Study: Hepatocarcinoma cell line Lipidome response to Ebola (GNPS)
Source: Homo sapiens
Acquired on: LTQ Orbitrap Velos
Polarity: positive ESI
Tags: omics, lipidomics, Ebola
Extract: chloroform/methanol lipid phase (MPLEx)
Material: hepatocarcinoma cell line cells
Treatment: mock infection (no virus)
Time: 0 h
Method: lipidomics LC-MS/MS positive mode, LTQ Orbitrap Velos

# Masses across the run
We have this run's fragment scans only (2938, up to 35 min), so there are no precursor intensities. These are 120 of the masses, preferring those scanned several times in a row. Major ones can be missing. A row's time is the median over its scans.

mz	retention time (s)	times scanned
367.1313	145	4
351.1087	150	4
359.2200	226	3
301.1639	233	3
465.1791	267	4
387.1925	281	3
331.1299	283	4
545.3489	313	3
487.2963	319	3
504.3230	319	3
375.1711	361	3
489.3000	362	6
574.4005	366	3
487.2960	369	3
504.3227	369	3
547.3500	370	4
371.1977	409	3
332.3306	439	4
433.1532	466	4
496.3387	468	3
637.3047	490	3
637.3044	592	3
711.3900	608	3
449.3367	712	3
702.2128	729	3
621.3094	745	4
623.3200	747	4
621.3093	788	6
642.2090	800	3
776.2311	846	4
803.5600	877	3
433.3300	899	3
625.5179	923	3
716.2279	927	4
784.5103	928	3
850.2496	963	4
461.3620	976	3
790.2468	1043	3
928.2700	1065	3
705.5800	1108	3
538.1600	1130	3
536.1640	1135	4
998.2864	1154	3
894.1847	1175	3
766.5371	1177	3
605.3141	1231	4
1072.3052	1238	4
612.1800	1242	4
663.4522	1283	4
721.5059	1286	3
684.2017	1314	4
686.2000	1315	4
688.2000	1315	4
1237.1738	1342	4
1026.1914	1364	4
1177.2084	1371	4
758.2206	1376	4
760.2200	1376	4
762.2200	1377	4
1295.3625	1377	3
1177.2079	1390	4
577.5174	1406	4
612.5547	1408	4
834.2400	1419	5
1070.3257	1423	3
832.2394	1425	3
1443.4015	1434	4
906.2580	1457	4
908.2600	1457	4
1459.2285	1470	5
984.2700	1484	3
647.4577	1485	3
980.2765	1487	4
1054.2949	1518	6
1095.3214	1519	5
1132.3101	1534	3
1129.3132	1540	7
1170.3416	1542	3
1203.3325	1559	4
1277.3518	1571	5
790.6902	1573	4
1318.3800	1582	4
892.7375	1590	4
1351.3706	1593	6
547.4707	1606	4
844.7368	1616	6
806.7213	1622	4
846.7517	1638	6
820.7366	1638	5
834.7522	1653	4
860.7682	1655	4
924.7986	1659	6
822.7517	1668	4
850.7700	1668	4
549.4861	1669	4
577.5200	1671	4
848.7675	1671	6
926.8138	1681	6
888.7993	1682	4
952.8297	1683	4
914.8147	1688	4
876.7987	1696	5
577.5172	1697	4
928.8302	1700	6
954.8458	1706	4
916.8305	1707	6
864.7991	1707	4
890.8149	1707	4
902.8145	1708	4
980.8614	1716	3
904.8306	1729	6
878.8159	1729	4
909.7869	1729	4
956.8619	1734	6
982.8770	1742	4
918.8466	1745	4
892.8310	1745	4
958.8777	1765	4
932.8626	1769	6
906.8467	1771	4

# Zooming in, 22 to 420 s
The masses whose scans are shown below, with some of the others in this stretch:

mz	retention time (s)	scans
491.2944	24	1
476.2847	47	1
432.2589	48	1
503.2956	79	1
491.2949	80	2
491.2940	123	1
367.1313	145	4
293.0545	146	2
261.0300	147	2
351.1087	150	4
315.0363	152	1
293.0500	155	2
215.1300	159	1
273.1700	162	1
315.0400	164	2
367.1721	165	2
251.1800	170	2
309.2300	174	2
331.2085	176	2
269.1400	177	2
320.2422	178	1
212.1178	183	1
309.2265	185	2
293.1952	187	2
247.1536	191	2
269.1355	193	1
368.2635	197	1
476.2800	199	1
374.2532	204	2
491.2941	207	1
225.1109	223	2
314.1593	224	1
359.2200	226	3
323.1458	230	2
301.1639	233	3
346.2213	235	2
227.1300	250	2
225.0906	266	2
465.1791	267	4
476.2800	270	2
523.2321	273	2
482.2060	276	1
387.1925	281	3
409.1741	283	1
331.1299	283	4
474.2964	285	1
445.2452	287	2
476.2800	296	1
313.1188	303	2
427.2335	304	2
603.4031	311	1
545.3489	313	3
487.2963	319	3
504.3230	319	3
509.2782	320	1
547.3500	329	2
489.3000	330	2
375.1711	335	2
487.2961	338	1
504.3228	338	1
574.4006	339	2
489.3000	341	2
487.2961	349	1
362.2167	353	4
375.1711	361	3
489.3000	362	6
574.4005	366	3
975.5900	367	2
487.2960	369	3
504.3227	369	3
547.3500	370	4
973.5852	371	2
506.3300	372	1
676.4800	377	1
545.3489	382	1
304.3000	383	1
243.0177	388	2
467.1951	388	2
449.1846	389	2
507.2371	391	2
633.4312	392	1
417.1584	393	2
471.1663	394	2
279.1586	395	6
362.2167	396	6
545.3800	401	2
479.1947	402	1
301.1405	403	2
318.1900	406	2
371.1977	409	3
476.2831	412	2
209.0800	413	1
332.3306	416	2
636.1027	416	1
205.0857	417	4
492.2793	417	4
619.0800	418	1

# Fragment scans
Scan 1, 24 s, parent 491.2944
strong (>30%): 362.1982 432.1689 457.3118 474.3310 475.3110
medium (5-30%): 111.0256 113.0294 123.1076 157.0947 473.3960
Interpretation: Unassigned.

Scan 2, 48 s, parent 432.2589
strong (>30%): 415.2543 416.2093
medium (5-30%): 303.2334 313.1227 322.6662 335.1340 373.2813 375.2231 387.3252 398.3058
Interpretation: Not annotated.

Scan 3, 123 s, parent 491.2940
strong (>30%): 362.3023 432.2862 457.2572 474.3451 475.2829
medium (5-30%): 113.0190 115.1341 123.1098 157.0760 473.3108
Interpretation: By mass alone: 157.0760 C10H9N2+.

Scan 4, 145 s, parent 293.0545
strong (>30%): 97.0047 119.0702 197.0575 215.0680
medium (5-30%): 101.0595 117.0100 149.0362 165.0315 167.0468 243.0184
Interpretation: Candidate ion formulas, none certain: C7H19O8P2+, score 0.88. The first would be C7H18O8P2 as [M+H]+. Assuming C7H19O8P2+: assigned product ions: 243.0184 C6H13O6P2+, 197.0575 C6H14O5P+, 167.0468 C5H12O4P+, 165.0315 C5H10O4P+, 149.0362 C5H10O3P+, 119.0702 C5H11O3+, 101.0595 C5H9O2+, 97.0047 CH6O3P+.

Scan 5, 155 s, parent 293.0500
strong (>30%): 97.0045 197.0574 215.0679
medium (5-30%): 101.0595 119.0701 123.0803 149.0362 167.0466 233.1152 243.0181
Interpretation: By mass alone: 119.0701 C5H11O3+, 101.0595 C5H9O2+.

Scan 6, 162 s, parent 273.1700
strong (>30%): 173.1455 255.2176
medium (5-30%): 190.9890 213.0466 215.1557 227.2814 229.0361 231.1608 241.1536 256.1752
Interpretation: Mass differences fit C2H2O to 231.1608.

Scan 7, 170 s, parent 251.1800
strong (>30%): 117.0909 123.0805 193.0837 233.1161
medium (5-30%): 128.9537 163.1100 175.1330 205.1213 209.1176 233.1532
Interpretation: By mass alone: 117.0909 C6H13O2+.

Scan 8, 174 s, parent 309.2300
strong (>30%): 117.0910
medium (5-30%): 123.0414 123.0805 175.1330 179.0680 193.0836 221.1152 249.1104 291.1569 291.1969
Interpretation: By mass alone: 117.0910 C6H13O2+.

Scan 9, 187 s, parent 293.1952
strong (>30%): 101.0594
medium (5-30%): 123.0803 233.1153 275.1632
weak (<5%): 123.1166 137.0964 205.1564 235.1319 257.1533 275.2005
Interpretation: Best ion formula, uncertain: C14H29O6+. This spectrum alone may not be enough to confirm it. Estimated probability 0.61.
Peak formulas, by exact mass: 123.0803 = C8H11O+; 101.0594 = C5H9O2+ loss of C9H20O4

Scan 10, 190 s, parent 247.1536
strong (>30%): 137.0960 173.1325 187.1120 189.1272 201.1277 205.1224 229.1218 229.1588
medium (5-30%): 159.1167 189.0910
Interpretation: Best ion formula, uncertain: C12H23O5+. This spectrum alone may not be enough to confirm it.

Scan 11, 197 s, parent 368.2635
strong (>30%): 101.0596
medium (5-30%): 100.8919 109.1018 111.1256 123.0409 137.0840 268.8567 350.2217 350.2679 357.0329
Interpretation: By mass alone: 109.1018 C8H13+, 101.0596 C5H9O2+. Candidate ion formulas, none certain: C17H38NO7+, score 0.43.

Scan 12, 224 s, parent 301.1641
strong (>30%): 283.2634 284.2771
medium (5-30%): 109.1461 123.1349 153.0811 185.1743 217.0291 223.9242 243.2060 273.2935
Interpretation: Best ion formula, uncertain: C15H25O6+. Another ion of the same compound would help confirm this. Much of the strong signal is not assigned to this ion.

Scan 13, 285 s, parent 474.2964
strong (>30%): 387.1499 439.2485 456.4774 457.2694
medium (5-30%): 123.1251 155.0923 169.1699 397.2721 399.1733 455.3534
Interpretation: By mass alone: 169.1699 C10H21N2+, 155.0923 C6H11N4O+.

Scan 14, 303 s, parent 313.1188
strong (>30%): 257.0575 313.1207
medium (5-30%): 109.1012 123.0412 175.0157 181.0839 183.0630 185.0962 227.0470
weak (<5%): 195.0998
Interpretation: Mass differences fit C4H8 to 257.0575. By mass alone: 109.1012 C8H13+. Candidate ion formulas, none certain: C15H22O5P+, score 0.33.

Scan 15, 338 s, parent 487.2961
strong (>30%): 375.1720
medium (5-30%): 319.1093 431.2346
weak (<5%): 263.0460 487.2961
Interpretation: Tentatively CC(C)(C)c1cc2c(c(C(C)(C)C)c1)OP(=O)(O)Oc1c(cc(C(C)(C)C)cc1C(C)(C)C)C2 (C29H43O4P, [M+H]+). Estimated probability 0.54. Class: Organic phosphoric acids and derivatives.
Peak formulas, by exact mass: 487.2961 = C29H44O4P+ precursor; 431.2346 = C25H36O4P+ loss of C4H8; 375.1720 = C21H28O4P+ loss of C8H16; 319.1093 = C17H20O4P+ loss of C12H24
Possible structures for C29H43O4P [M+H]+ (probability): CC(C)(C)c1cc2c(c(C(C)(C)C)c1)OP(=O)(O)Oc1c(cc(C(C)(C)C)cc1C(C)(C)C)C2: 0.54; CC(C)(C)c1ccc2c(C(C)(C)C)c1Cc1c(C(C)(C)C)ccc(c1C(C)(C)C)OP(=O)(O)O2: 0.04; COP1(=O)Oc2c(cc(C(C)(C)C)cc2C(C)(C)C)-c2cc(C(C)(C)C)cc(C(C)(C)C)c2O1: 0.04; CC(C)(C)c1cc2c(c(C(C)(C)C)c1)Cc1c(cc(C(C)(C)C)cc1C(C)(C)C)OP(=O)(O)O2: 0.04; none of these: 0.34

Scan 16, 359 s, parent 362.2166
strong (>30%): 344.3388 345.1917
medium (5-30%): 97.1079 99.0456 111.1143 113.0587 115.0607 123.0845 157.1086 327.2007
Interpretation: The ion is C17H32NO7+. This scan alone may not settle the call.

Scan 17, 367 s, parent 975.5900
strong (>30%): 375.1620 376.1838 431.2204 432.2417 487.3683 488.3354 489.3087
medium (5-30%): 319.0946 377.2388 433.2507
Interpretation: Best ion formula, uncertain: C58H87O8P2+. What was isolated is the M+2 isotope of that ion.

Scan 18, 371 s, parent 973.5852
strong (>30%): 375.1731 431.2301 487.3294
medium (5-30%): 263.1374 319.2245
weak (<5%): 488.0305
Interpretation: Best ion formula, uncertain: C58H87O8P2+. This scan alone may not settle the call. Estimated probability 0.82.
Peak formulas, by exact mass: 487.3294 = C23H53O6P2+

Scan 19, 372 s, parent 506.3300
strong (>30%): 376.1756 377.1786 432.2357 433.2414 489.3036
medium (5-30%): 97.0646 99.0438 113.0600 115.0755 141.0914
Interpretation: Mass differences fit NH3 to 489.3036. By mass alone: 141.0914 C8H13O2+, 115.0755 C6H11O2+, 113.0600 C6H9O2+, 99.0438 C5H7O2+, 97.0646 C6H9O+.

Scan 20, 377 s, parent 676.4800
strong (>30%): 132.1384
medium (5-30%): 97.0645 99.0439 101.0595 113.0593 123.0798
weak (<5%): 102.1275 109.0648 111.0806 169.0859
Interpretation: By mass alone: 132.1384 C7H18NO+, 113.0593 C6H9O2+, 101.0595 C5H9O2+, 99.0439 C5H7O2+, 97.0645 C6H9O+.

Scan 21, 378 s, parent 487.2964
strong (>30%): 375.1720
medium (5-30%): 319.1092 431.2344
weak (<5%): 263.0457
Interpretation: Tentatively CC(C)(C)c1cc2c(c(C(C)(C)C)c1)OP(=O)(O)Oc1c(cc(C(C)(C)C)cc1C(C)(C)C)C2 (C29H43O4P, [M+H]+). Estimated probability 0.54. Class: Organic phosphoric acids and derivatives.
Peak formulas, by exact mass: 431.2344 = C25H36O4P+ loss of C4H8; 375.1720 = C21H28O4P+ loss of C8H16; 319.1092 = C17H20O4P+ loss of C12H24
Possible structures for C29H43O4P [M+H]+ (probability): CC(C)(C)c1cc2c(c(C(C)(C)C)c1)OP(=O)(O)Oc1c(cc(C(C)(C)C)cc1C(C)(C)C)C2: 0.54; CC(C)(C)c1ccc2c(C(C)(C)C)c1Cc1c(C(C)(C)C)ccc(c1C(C)(C)C)OP(=O)(O)O2: 0.04; COP1(=O)Oc2c(cc(C(C)(C)C)cc2C(C)(C)C)-c2cc(C(C)(C)C)cc(C(C)(C)C)c2O1: 0.04; CC(C)(C)c1cc2c(c(C(C)(C)C)c1)Cc1c(cc(C(C)(C)C)cc1C(C)(C)C)OP(=O)(O)O2: 0.04; none of these: 0.34

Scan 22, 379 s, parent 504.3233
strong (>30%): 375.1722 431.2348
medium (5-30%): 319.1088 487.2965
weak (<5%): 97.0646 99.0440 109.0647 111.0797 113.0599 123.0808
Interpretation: Elutes with scan 21, and together they fit one molecule, C29H43O4P, as [M+H]+ there and [M+NH4]+ here. The ion is then C29H47NO4P+.
Peak formulas, by exact mass: 487.2965 = C29H44O4P+ loss of NH3; 431.2348 = C25H36O4P+ loss of C4H11N; 375.1722 = C21H28O4P+ loss of C8H19N; 319.1088 = C17H20O4P+ loss of C12H27N
Possible structures for C29H43O4P [M+NH4]+ (probability): CC(C)(C)c1cc2c(c(C(C)(C)C)c1)OP(=O)(O)Oc1c(cc(C(C)(C)C)cc1C(C)(C)C)C2: 0.47; none of these: 0.53

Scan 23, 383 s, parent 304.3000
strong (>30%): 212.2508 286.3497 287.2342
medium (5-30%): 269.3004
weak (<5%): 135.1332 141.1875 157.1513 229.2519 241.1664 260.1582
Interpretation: Best ion formula, uncertain: C21H38N+. This scan alone may not settle the call.

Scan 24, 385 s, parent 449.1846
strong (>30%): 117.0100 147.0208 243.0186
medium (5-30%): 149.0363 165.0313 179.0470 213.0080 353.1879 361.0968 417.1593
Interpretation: Best ion formula, uncertain: C20H35O7P2+. Estimated probability 0.58.
Peak formulas, by exact mass: 417.1593 = C19H31O6P2+ loss of CH4O; 361.0968 = C15H23O6P2+ loss of C5H12O; 353.1879 = C19H30O4P+ loss of CH5O3P; 243.0186 = C6H13O6P2+; 213.0080 = C5H11O5P2+; 179.0470 = C6H12O4P+; 165.0313 = C5H10O4P+; 149.0363 = C5H10O3P+; 147.0208 = C5H8O3P+

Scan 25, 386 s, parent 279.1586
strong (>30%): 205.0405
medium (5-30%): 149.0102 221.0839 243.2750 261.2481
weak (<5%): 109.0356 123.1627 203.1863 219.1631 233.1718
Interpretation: The ion is C16H23O4+. This scan alone may not settle the call. Much of the strong signal is not assigned to this ion.

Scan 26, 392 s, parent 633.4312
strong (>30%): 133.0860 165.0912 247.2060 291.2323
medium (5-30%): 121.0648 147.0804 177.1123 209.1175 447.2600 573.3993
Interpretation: Best ion formula, uncertain: C32H61N2O10+. Estimated probability 0.57.
Peak formulas, by exact mass: 573.3993 = C31H57O9+ loss of CH4N2O; 447.2600 = C22H39O9+ loss of C10H22N2O; 291.2323 = C19H31O2+; 247.2060 = C17H27O+; 209.1175 = C12H17O3+; 177.1123 = C8H17O4+; 165.0912 = C10H13O2+; 147.0804 = C10H11O+; 133.0860 = C6H13O3+; 121.0648 = C8H9O+
Possible structures for C32H57NO10 [M+NH4]+ (probability): CCCCCCCCCc1ccc(OCCOCCOCCOCCOCCOCCOCCOCCOC(N)=O)cc1 (in silico): 0.18; none of these: 0.82

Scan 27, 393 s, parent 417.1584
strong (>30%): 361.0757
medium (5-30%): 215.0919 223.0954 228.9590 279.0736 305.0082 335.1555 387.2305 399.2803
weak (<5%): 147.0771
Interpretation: Best ion formula, uncertain: C19H31O6P2+. This scan alone may not settle the call. Much of the strong signal is not assigned to this ion.

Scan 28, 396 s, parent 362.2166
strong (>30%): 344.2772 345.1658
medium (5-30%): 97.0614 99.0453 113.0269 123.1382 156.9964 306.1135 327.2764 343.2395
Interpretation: The ion is C17H32NO7+. This scan alone may not settle the call. Much of the strong signal is not assigned to this ion.

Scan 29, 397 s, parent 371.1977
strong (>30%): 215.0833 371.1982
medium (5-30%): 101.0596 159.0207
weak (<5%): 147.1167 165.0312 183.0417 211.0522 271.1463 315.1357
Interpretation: Reads as metal adduct ion. Estimated probability 0.51.

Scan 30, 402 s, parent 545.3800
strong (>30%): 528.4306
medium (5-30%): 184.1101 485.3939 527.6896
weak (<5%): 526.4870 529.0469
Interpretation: Best ion formula, uncertain: C28H53N2O8+. This scan alone may not settle the call. Much of the strong signal is not assigned to this ion.

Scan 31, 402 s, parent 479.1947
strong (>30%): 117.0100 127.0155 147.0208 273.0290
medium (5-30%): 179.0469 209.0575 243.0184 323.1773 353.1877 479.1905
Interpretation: Ion C21H37O8P2+, likely [M+H]+ of C21H36O8P2; structure open. Estimated probability 0.81.
Peak formulas, by exact mass: 479.1905 = C21H37O8P2+ precursor; 353.1877 = C19H30O4P+ loss of C2H7O4P; 323.1773 = C18H28O3P+ loss of C3H9O5P; 273.0290 = C7H15O7P2+; 243.0184 = C6H13O6P2+; 209.0575 = C7H14O5P+; 179.0469 = C6H12O4P+; 147.0208 = C5H8O3P+; 127.0155 = C2H8O4P+
Possible structures for C21H36O8P2 [M+H]+ (probability): COP(=O)(OC)OCC1(CO)COP(Oc2ccc(C(C)(C)C)cc2C(C)(C)C)OC1 (in silico): 0.13; none of these: 0.87

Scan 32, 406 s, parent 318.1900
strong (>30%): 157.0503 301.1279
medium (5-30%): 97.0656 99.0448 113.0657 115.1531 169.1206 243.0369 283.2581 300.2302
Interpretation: The ion is C15H28NO6+. This scan alone may not settle the call. Much of the strong signal is not assigned to this ion.

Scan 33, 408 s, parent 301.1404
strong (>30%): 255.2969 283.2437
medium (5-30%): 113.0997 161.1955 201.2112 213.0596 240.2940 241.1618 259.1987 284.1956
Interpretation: The ion is C16H22NaO4+. Another ion of the same compound would help confirm this. Much of the strong signal is not assigned to this ion.

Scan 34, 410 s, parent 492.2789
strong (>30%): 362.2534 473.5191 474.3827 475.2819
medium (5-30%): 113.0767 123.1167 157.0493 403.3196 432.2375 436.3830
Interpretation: The ion is C23H42NO10+. This scan alone may not settle the call. Much of the strong signal is not assigned to this ion.

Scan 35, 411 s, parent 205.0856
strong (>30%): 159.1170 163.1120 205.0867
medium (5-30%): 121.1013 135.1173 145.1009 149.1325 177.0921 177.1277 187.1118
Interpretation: Best ion formula, uncertain: C12H13O3+. This scan alone may not settle the call.

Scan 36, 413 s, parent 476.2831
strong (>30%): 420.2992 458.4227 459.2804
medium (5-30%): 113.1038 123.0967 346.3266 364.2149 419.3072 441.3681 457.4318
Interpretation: Best ion formula, uncertain: C23H42NO9+. This scan alone may not settle the call.

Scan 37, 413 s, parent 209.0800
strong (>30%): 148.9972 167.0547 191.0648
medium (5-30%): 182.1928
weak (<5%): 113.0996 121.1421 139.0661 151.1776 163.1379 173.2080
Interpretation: The ion is C11H13O4+. This scan alone may not settle the call. Much of the strong signal is not assigned to this ion.

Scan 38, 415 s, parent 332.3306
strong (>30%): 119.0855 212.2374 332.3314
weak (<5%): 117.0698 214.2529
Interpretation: [M]+ of C23H42N; probably dodecyl-[(4-ethylphenyl)methyl]-dimethylazanium, CCCCCCCCCCCC[N+](C)(C)Cc1ccc(CC)cc1 or a near isomer. Estimated probability 0.72. Class: Benzene and substituted derivatives.
Peak formulas, by exact mass: 332.3314 = C23H42N+ precursor; 212.2374 = C14H30N+ loss of C9H12; 119.0855 = C9H11+

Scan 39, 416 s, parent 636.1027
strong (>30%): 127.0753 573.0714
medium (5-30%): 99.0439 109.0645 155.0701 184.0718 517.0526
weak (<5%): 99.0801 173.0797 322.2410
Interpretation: By mass alone: 155.0701 C8H11O3+, 127.0753 C7H11O2+, 109.0645 C7H9O+, 99.0439 C5H7O2+.

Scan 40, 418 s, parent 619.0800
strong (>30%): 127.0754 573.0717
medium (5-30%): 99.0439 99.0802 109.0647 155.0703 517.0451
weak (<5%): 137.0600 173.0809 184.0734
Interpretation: By mass alone: 155.0703 C8H11O3+, 127.0754 C7H11O2+, 109.0647 C7H9O+, 99.0802 C6H11O+, 99.0439 C5H7O2+.

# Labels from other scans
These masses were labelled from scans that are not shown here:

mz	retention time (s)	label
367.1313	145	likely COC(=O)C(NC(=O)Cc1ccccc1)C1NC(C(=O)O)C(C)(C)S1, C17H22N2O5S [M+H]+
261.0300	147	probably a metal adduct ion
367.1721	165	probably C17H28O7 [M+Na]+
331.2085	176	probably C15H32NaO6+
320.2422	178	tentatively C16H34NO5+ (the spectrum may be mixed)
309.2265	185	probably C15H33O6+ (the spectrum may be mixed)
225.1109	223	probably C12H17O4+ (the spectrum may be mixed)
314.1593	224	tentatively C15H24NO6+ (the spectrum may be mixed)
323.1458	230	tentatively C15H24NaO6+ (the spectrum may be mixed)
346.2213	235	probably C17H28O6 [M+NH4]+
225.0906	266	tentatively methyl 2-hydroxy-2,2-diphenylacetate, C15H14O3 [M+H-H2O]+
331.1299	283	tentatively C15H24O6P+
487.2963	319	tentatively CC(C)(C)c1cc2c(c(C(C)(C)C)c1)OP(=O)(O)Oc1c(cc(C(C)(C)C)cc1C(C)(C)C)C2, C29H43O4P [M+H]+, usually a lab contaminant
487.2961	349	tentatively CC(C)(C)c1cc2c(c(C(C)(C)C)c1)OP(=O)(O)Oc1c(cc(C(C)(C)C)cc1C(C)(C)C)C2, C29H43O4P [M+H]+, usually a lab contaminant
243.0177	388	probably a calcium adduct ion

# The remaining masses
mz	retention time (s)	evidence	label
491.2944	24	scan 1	no label
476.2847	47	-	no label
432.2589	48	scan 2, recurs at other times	no label (perhaps background, or a peak's tail)
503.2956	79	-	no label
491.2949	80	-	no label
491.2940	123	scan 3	no label
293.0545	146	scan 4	no label
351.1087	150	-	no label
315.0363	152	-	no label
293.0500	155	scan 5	no label
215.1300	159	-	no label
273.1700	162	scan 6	no label
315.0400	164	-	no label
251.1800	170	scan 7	no label
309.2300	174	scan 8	no label
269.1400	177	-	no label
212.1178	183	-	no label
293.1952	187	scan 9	tentatively C14H29O6+
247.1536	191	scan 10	tentatively C12H23O5+
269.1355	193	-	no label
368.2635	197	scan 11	no label
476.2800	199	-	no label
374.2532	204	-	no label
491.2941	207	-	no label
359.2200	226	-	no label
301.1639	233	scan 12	tentatively C15H25O6+ (the spectrum may be mixed)
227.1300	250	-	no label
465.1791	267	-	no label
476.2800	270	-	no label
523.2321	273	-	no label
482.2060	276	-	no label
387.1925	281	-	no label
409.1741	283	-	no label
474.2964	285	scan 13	no label
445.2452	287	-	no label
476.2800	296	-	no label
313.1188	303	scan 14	no label
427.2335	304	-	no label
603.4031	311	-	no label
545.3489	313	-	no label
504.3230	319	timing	probably [M+NH4]+ of the molecule that gives 487.2963 (C29H43O4P), usually a lab contaminant
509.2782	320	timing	probably [M+Na]+ of the molecule that gives 487.2963 (C29H43O4P), usually a lab contaminant
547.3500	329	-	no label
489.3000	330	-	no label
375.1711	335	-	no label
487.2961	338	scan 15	tentatively CC(C)(C)c1cc2c(c(C(C)(C)C)c1)OP(=O)(O)Oc1c(cc(C(C)(C)C)cc1C(C)(C)C)C2, C29H43O4P [M+H]+, usually a lab contaminant
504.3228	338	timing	probably [M+NH4]+ of the molecule that gives 487.2961 (C29H43O4P), usually a lab contaminant
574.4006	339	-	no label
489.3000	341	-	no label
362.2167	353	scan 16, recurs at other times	probably C17H32NO7+ (perhaps background, or a peak's tail)
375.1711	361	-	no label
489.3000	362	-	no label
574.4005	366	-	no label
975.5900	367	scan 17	perhaps an isotope peak of C58H87O8P2+
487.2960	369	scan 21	tentatively CC(C)(C)c1cc2c(c(C(C)(C)C)c1)OP(=O)(O)Oc1c(cc(C(C)(C)C)cc1C(C)(C)C)C2, C29H43O4P [M+H]+, usually a lab contaminant
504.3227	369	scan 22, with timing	probably [M+NH4]+ of the molecule that gives 487.2960 (C29H43O4P), usually a lab contaminant
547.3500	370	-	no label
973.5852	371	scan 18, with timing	probably [2M+H]+ of the molecule that gives 487.2960 (C29H43O4P), usually a lab contaminant
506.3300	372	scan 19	no label
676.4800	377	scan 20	no label
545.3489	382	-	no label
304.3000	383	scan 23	tentatively C21H38N+
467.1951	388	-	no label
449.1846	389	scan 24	tentatively C20H35O7P2+
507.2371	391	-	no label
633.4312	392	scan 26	tentatively C32H61N2O10+
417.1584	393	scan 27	tentatively C19H31O6P2+ (the spectrum may be mixed)
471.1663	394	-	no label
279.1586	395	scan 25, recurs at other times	probably C16H23O4+ (the spectrum may be mixed) (perhaps background, or a peak's tail)
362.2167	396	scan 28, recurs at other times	probably C17H32NO7+ (the spectrum may be mixed) (perhaps background, or a peak's tail)
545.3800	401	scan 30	tentatively C28H53N2O8+ (the spectrum may be mixed)
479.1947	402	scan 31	probably C21H36O8P2 [M+H]+
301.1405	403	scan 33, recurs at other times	probably C16H22NaO4+ (the spectrum may be mixed) (perhaps background, or a peak's tail)
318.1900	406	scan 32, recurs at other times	probably C15H28NO6+ (the spectrum may be mixed) (perhaps background, or a peak's tail)
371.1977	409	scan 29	probably a metal adduct ion
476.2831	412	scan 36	tentatively C23H42NO9+
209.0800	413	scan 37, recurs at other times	probably C11H13O4+ (the spectrum may be mixed) (perhaps background, or a peak's tail)
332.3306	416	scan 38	likely dodecyl-[(4-ethylphenyl)methyl]-dimethylazanium or an isomer, C23H42N [M]+, usually a lab contaminant
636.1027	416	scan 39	no label
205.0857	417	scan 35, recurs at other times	tentatively C12H13O3+ (perhaps background, or a peak's tail)
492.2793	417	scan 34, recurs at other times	probably C23H42NO10+ (the spectrum may be mixed) (perhaps background, or a peak's tail)
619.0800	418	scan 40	no label

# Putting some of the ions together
- At 319 s, 3 masses probably come from one molecule, tentatively CC(C)(C)c1cc2c(c(C(C)(C)C)c1)OP(=O)(O)Oc1c(cc(C(C)(C)C)cc1C(C)(C)C)C2 (C29H43O4P), usually a lab contaminant: 487.2963 [M+H]+, 509.2782 [M+Na]+ and 504.3230 [M+NH4]+.
- At 338 s, 2 masses probably come from one molecule, tentatively CC(C)(C)c1cc2c(c(C(C)(C)C)c1)OP(=O)(O)Oc1c(cc(C(C)(C)C)cc1C(C)(C)C)C2 (C29H43O4P), usually a lab contaminant: 487.2961 [M+H]+ and 504.3228 [M+NH4]+.
- At 369 s, 3 masses probably come from one molecule, tentatively CC(C)(C)c1cc2c(c(C(C)(C)C)c1)OP(=O)(O)Oc1c(cc(C(C)(C)C)cc1C(C)(C)C)C2 (C29H43O4P), usually a lab contaminant: 487.2960 [M+H]+, 504.3227 [M+NH4]+ and 973.5852 [2M+H]+.